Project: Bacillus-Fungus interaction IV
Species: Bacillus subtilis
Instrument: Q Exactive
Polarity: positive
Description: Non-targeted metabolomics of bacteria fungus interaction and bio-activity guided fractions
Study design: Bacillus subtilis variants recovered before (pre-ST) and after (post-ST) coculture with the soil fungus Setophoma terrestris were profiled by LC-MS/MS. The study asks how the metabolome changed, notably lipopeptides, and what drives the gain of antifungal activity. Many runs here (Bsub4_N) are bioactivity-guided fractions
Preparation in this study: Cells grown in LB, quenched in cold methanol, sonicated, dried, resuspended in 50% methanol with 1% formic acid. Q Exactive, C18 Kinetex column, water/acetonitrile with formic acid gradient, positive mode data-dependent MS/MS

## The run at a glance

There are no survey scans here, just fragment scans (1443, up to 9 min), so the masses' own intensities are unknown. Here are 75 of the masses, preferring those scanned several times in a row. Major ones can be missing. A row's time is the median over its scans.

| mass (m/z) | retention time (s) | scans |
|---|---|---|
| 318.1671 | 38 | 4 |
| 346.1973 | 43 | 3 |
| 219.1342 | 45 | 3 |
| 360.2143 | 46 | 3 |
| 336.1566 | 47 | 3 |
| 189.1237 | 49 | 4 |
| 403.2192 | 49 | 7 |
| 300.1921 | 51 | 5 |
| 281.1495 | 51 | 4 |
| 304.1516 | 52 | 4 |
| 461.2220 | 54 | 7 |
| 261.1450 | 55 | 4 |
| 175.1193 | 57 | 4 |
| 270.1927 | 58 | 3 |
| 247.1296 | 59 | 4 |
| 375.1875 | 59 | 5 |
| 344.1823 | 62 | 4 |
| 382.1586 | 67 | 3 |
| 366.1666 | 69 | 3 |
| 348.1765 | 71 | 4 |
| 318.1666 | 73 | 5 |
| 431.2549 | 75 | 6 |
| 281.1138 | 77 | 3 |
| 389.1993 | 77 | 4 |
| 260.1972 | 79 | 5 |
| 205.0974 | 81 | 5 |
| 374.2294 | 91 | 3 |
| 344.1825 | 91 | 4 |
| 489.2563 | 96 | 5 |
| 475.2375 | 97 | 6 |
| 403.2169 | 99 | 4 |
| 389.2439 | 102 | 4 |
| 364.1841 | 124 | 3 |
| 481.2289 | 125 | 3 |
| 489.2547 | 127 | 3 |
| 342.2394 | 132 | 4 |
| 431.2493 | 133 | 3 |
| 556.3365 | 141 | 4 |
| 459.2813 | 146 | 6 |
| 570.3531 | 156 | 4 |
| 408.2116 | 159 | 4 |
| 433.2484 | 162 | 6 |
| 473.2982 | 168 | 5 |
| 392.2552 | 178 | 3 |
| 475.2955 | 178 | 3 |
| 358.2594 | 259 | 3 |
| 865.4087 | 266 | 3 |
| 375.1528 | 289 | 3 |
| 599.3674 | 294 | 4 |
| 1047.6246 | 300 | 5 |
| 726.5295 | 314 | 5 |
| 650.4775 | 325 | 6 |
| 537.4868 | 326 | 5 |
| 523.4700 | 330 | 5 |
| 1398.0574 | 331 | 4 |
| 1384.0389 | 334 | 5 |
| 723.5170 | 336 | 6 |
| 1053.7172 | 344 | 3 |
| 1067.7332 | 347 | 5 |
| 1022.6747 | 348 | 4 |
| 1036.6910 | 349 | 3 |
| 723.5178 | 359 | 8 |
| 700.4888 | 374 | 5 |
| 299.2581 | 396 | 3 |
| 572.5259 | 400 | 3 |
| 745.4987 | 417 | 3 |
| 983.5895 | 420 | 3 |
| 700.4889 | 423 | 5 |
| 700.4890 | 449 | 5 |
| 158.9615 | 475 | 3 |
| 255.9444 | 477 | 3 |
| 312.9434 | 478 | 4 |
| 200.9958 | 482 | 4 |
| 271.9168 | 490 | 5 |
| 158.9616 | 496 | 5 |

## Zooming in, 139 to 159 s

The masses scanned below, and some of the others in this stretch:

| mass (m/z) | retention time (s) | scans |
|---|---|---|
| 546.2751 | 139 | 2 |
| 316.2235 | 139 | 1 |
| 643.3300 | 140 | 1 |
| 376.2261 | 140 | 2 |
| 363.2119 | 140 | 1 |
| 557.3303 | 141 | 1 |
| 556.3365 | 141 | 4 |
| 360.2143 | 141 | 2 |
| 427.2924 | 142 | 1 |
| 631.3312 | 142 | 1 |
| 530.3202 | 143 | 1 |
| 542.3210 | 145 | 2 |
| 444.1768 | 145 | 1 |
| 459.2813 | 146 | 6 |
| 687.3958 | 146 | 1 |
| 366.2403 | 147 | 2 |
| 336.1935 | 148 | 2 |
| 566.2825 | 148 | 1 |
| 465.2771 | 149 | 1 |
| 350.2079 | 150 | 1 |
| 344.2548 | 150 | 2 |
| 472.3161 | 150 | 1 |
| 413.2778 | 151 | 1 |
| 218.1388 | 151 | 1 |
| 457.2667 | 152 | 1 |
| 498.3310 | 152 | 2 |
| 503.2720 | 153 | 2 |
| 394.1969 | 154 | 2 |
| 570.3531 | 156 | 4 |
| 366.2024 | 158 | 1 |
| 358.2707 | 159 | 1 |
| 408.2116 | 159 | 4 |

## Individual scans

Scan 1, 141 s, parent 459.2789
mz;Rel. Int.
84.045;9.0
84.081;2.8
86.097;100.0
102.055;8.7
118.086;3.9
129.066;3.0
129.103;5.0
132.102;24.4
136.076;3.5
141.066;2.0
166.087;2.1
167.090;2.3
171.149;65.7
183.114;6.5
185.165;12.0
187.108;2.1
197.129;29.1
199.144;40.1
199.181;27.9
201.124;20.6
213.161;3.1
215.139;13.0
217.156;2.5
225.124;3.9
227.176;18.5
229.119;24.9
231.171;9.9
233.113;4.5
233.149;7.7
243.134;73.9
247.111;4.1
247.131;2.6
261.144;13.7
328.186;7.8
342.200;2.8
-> Small ions: 171.149 C9H19N2O+, 132.102 C6H14NO2+, 102.055 C4H8NO2+, 86.097 C5H12N+, 84.045 C4H6NO+. Often a marker: 86.097 (leucine or isoleucine immonium); isomers are possible.

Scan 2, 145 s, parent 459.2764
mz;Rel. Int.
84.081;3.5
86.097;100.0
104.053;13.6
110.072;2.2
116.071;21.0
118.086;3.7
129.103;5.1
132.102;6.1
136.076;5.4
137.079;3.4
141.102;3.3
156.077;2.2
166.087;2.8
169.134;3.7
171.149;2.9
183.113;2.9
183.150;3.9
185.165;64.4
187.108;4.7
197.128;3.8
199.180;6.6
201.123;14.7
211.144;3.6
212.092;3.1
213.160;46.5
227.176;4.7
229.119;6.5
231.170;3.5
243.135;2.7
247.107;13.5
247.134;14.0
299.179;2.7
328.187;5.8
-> Small ions: 136.076 C8H10NO+, 132.102 C6H14NO2+, 129.103 C6H13N2O+, 116.071 C5H10NO2+, 86.097 C5H12N+. Often a marker: 86.097 (leucine or isoleucine immonium); isomers are possible.

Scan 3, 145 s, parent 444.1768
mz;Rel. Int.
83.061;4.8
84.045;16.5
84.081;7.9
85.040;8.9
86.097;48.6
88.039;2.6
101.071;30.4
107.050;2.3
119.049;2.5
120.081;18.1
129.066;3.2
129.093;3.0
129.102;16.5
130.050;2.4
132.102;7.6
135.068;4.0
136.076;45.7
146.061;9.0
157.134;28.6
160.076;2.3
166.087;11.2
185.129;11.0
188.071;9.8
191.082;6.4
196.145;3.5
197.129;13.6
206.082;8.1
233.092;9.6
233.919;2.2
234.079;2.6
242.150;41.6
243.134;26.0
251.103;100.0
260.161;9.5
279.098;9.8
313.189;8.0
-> Tentatively Asp-Tyr-Phe, NC(CC(=O)O)C(=O)NC(Cc1ccc(O)cc1)C(=O)NC(Cc1ccccc1)C(=O)O or a related isomer (C22H25N3O7, [M+H]+). Estimated probability 0.66. Likely class: Polypeptides.
Assigned peaks: 83.061: C4H7N2+ | 84.045: C4H6NO+ | 84.081: C5H10N+ | 85.040: C3H5N2O+ | 86.097: C5H12N+ | 101.071: C4H9N2O+ | 120.081: C8H10N+ | 129.102: C6H13N2O+ | 132.102: C6H14NO2+ | 136.076: C8H10NO+ | 146.061: C9H8NO+ | 157.134: C8H17N2O+ | 166.087: C9H12NO2+ | 185.129: C9H17N2O2+ | 188.071: C11H10NO2+ | 191.082: C10H11N2O2+ | 197.129: C10H17N2O2+ | 206.082: C11H12NO3+ | 233.092: C12H13N2O3+ | 242.150: C11H20N3O3+ | 243.134: C11H19N2O4+ | 251.103: C12H15N2O4+ | 279.098: C13H15N2O5+

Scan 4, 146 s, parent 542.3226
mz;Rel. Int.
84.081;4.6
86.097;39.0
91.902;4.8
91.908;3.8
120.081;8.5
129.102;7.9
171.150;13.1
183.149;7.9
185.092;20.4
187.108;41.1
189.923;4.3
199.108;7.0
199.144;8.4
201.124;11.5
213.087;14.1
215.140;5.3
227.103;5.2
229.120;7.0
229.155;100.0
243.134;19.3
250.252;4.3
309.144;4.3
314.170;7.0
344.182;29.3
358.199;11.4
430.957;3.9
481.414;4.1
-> Small ions: 171.150 C9H19N2O+, 120.081 C8H10N+, 86.097 C5H12N+. Often a marker: 86.097 (leucine or isoleucine immonium); isomers are possible. Candidate ion formulas, none certain: C30H44N3O6+, score 0.18.

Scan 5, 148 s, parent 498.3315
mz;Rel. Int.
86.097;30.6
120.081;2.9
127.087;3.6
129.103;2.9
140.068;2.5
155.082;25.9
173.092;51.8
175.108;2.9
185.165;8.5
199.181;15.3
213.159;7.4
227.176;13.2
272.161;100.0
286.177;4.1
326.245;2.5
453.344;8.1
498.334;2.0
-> Tentative composition C24H44N5O6+. Estimated probability 0.62.
Assigned peaks: 86.097: C5H12N+ | 155.082: C7H11N2O2+ | 173.092: C7H13N2O3+ | 185.165: C10H21N2O+ | 199.181: C11H23N2O+ | 213.159: C11H21N2O2+ | 227.176: C12H23N2O2+ | 272.161: C12H22N3O4+ | 286.177: C13H24N3O4+ | 498.334: C24H44N5O6+ (precursor)

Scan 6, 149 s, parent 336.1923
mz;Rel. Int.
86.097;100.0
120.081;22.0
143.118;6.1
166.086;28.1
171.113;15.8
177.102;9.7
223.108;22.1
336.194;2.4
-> Tentatively Ile-Gly-Phe, CCC(C)C(N)C(=O)NCC(=O)NC(Cc1ccccc1)C(=O)O or a related isomer (C17H25N3O4, [M+H]+). Estimated probability 0.61.
Assigned peaks: 86.097: C5H12N+ | 120.081: C8H10N+ | 143.118: C7H15N2O+ | 166.086: C9H12NO2+ | 171.113: C8H15N2O2+ | 177.102: C10H13N2O+ | 223.108: C11H15N2O3+ | 336.194: C17H26N3O4+ (precursor)

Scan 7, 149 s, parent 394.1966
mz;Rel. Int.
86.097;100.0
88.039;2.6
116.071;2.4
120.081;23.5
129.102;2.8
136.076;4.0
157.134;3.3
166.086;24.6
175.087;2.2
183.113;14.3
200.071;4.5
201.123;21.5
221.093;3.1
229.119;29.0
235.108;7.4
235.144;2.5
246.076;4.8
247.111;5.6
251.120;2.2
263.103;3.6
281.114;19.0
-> C19H28N3O6+; most likely C19H27N3O6 as [M+H]+. No structure assigned. Estimated probability 1.00.
Assigned peaks: 86.097: C5H12N+ | 120.081: C8H10N+ | 136.076: C8H10NO+ | 166.086: C9H12NO2+ | 183.113: C9H15N2O2+ | 200.071: C12H10NO2+ | 201.123: C9H17N2O3+ | 229.119: C10H17N2O4+ | 235.108: C12H15N2O3+ | 246.076: C13H12NO4+ | 281.114: C13H17N2O5+

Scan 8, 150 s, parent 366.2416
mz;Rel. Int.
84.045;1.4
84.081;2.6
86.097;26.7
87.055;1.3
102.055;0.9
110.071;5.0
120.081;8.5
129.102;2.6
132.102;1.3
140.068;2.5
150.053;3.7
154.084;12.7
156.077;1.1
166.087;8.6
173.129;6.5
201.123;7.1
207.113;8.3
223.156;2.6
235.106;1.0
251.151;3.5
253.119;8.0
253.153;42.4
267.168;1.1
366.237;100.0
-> Small ions: 173.129 C8H17N2O2+, 129.102 C6H13N2O+, 120.081 C8H10N+, 110.071 C5H8N3+, 86.097 C5H12N+, 84.081 C5H10N+. Often a marker: 120.081 (phenylalanine immonium), 86.097 (leucine or isoleucine immonium); isomers are possible.

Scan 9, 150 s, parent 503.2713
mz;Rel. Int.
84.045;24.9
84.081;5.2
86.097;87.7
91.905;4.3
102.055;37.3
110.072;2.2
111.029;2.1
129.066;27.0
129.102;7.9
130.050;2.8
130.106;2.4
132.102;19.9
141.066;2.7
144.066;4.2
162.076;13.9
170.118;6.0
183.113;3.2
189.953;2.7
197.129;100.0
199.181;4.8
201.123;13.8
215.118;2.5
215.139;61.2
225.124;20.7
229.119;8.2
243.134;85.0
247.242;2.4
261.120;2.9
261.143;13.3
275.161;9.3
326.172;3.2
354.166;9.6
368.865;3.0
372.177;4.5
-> Tentatively CC(C)CC(N)C(=O)NC(CCC(=O)O)C(=O)NC(CCC(=O)O)C(=O)NC(CC(C)C)C(=O)O or a related isomer (C22H38N4O9, [M+H]+). Estimated probability 0.52.
Assigned peaks: 84.045: C4H6NO+ | 84.081: C5H10N+ | 86.097: C5H12N+ | 102.055: C4H8NO2+ | 129.066: C5H9N2O2+ | 129.102: C6H13N2O+ | 132.102: C6H14NO2+ | 144.066: C6H10NO3+ | 162.076: C6H12NO4+ | 170.118: C9H16NO2+ | 197.129: C10H17N2O2+ | 199.181: C11H23N2O+ | 201.123: C9H17N2O3+ | 215.139: C10H19N2O3+ | 225.124: C11H17N2O3+ | 229.119: C10H17N2O4+ | 243.134: C11H19N2O4+ | 275.161: C12H23N2O5+ | 354.166: C16H24N3O6+ | 372.177: C16H26N3O7+
Chance of each structure for C22H38N4O9 [M+H]+: CC(C)CC(N)C(=O)NC(CCC(=O)O)C(=O)NC(CCC(=O)O)C(=O)NC(CC(C)C)C(=O)O: 34% | none of these: 66%

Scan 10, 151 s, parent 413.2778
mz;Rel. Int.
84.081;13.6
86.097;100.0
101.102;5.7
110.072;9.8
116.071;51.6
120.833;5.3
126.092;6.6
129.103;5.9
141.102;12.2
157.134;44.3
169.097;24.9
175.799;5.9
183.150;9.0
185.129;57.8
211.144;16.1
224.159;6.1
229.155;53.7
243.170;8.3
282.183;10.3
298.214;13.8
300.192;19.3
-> Tentatively CCC(C)C(N)C(=O)NC(CC(C)C)C(=O)NC(C)C(=O)N1CCCC1C(=O)O or a related isomer (C20H36N4O5, [M+H]+). Estimated probability 0.51.
Assigned peaks: 84.081: C5H10N+ | 86.097: C5H12N+ | 110.072: C5H8N3+ | 116.071: C5H10NO2+ | 126.092: C7H12NO+ | 129.103: C6H13N2O+ | 141.102: C7H13N2O+ | 157.134: C8H17N2O+ | 169.097: C8H13N2O2+ | 183.150: C10H19N2O+ | 185.129: C9H17N2O2+ | 211.144: C11H19N2O2+ | 229.155: C11H21N2O3+ | 243.170: C12H23N2O3+ | 298.214: C15H28N3O3+ | 300.192: C14H26N3O4+

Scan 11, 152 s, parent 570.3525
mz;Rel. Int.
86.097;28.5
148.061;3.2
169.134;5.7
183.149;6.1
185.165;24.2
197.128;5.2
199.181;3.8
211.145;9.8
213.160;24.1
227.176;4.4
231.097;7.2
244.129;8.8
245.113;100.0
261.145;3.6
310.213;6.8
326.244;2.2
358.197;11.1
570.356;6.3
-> Tentative composition C27H48N5O8+. The call may need more than this one scan. Estimated probability 0.71.
Assigned peaks: 86.097: C5H12N+ | 169.134: C9H17N2O+ | 183.149: C10H19N2O+ | 185.165: C10H21N2O+ | 197.128: C10H17N2O2+ | 211.145: C11H19N2O2+ | 213.160: C11H21N2O2+ | 227.176: C12H23N2O2+ | 231.097: C9H15N2O5+ | 244.129: C10H18N3O4+ | 245.113: C10H17N2O5+ | 310.213: C16H28N3O3+ | 358.197: C16H28N3O6+ | 570.356: C27H48N5O8+ (precursor)

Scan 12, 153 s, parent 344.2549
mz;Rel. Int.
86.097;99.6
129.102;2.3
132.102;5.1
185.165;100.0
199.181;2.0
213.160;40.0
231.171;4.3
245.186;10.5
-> Tentatively Val-Leu-Ile, CCC(C)C(NC(=O)C(CC(C)C)NC(=O)C(N)C(C)C)C(=O)O or a related isomer (C17H33N3O4, [M+H]+). Estimated probability 0.51.
Assigned peaks: 86.097: C5H12N+ | 132.102: C6H14NO2+ | 185.165: C10H21N2O+ | 213.160: C11H21N2O2+ | 231.171: C11H23N2O3+ | 245.186: C12H25N2O3+ (loss of C5H9NO)

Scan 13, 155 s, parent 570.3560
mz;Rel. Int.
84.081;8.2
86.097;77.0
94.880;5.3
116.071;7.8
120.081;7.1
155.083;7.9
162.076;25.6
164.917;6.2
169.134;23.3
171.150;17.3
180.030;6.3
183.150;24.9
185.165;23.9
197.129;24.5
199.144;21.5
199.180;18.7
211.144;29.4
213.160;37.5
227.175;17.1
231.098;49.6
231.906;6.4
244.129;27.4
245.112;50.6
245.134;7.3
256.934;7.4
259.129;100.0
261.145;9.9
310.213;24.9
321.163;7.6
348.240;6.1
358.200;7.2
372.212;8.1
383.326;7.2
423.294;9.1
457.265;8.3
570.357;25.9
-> Small ions: 171.150 C9H19N2O+, 169.134 C9H17N2O+, 162.076 C6H12NO4+, 120.081 C8H10N+, 116.071 C5H10NO2+, 86.097 C5H12N+, 84.081 C5H10N+. Often a marker: 86.097 (leucine or isoleucine immonium); isomers are possible.

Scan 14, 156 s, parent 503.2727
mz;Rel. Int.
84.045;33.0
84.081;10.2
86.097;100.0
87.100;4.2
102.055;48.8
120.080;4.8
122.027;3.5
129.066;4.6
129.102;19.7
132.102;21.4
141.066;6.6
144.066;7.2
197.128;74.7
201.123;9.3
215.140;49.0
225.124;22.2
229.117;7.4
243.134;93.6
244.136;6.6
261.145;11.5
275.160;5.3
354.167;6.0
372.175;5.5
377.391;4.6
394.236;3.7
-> Tentatively CC(C)CC(N)C(=O)NC(CCC(=O)O)C(=O)NC(CCC(=O)O)C(=O)NC(CC(C)C)C(=O)O or a related isomer (C22H38N4O9, [M+H]+). Estimated probability 0.52.
Assigned peaks: 84.045: C4H6NO+ | 84.081: C5H10N+ | 86.097: C5H12N+ | 102.055: C4H8NO2+ | 120.080: C8H10N+ | 129.066: C5H9N2O2+ | 129.102: C6H13N2O+ | 132.102: C6H14NO2+ | 141.066: C6H9N2O2+ | 144.066: C6H10NO3+ | 197.128: C10H17N2O2+ | 201.123: C9H17N2O3+ | 215.140: C10H19N2O3+ | 225.124: C11H17N2O3+ | 243.134: C11H19N2O4+ | 261.145: C11H21N2O5+ | 275.160: C12H23N2O5+ | 354.167: C16H24N3O6+ | 372.175: C16H26N3O7+
Chance of each structure for C22H38N4O9 [M+H]+: CC(C)CC(N)C(=O)NC(CCC(=O)O)C(=O)NC(CCC(=O)O)C(=O)NC(CC(C)C)C(=O)O: 34% | none of these: 66%

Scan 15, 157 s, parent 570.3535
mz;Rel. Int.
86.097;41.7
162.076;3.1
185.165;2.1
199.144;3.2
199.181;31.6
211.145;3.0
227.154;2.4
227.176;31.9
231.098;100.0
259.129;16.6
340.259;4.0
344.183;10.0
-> Tentative composition C27H48N5O8+. Estimated probability 0.58.
Assigned peaks: 86.097: C5H12N+ | 199.181: C11H23N2O+ | 227.176: C12H23N2O2+ | 231.098: C9H15N2O5+ | 259.129: C11H19N2O5+ | 344.183: C15H26N3O6+

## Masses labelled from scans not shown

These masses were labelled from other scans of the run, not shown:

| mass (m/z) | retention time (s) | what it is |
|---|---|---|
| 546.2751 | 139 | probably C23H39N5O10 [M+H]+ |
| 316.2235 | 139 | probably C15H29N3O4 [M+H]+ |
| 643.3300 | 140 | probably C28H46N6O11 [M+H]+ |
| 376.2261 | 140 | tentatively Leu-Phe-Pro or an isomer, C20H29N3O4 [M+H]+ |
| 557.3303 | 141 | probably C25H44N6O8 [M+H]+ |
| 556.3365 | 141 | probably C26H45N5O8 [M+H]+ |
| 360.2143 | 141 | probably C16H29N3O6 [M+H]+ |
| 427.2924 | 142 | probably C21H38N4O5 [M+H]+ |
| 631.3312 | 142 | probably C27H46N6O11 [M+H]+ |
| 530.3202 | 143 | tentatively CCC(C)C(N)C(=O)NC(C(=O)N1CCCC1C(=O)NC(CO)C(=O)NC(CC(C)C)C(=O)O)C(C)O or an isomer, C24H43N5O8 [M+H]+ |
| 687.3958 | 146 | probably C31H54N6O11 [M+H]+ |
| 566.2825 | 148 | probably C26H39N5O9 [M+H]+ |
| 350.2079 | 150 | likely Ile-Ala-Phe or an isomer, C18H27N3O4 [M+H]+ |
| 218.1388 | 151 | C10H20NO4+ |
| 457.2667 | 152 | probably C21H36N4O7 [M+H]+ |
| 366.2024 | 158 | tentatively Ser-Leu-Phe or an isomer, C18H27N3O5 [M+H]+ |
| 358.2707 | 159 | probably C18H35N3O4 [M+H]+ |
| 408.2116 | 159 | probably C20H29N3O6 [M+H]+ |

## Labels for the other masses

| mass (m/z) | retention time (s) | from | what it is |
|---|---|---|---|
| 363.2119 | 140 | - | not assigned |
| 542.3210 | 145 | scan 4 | not assigned |
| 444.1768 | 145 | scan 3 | tentatively Asp-Tyr-Phe or an isomer, C22H25N3O7 [M+H]+ |
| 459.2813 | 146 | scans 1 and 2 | not assigned |
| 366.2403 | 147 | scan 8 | not assigned |
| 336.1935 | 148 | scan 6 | tentatively Ile-Gly-Phe or an isomer, C17H25N3O4 [M+H]+ |
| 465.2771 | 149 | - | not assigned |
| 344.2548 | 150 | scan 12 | tentatively Val-Leu-Ile or an isomer, C17H33N3O4 [M+H]+ |
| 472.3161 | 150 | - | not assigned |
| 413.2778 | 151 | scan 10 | tentatively CCC(C)C(N)C(=O)NC(CC(C)C)C(=O)NC(C)C(=O)N1CCCC1C(=O)O or an isomer, C20H36N4O5 [M+H]+ |
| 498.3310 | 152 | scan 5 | tentatively C24H44N5O6+ |
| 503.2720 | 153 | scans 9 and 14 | tentatively CC(C)CC(N)C(=O)NC(CCC(=O)O)C(=O)NC(CCC(=O)O)C(=O)NC(CC(C)C)C(=O)O or an isomer, C22H38N4O9 [M+H]+ |
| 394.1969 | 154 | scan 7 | probably C19H27N3O6 [M+H]+ |
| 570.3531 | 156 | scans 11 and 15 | tentatively C27H48N5O8+ |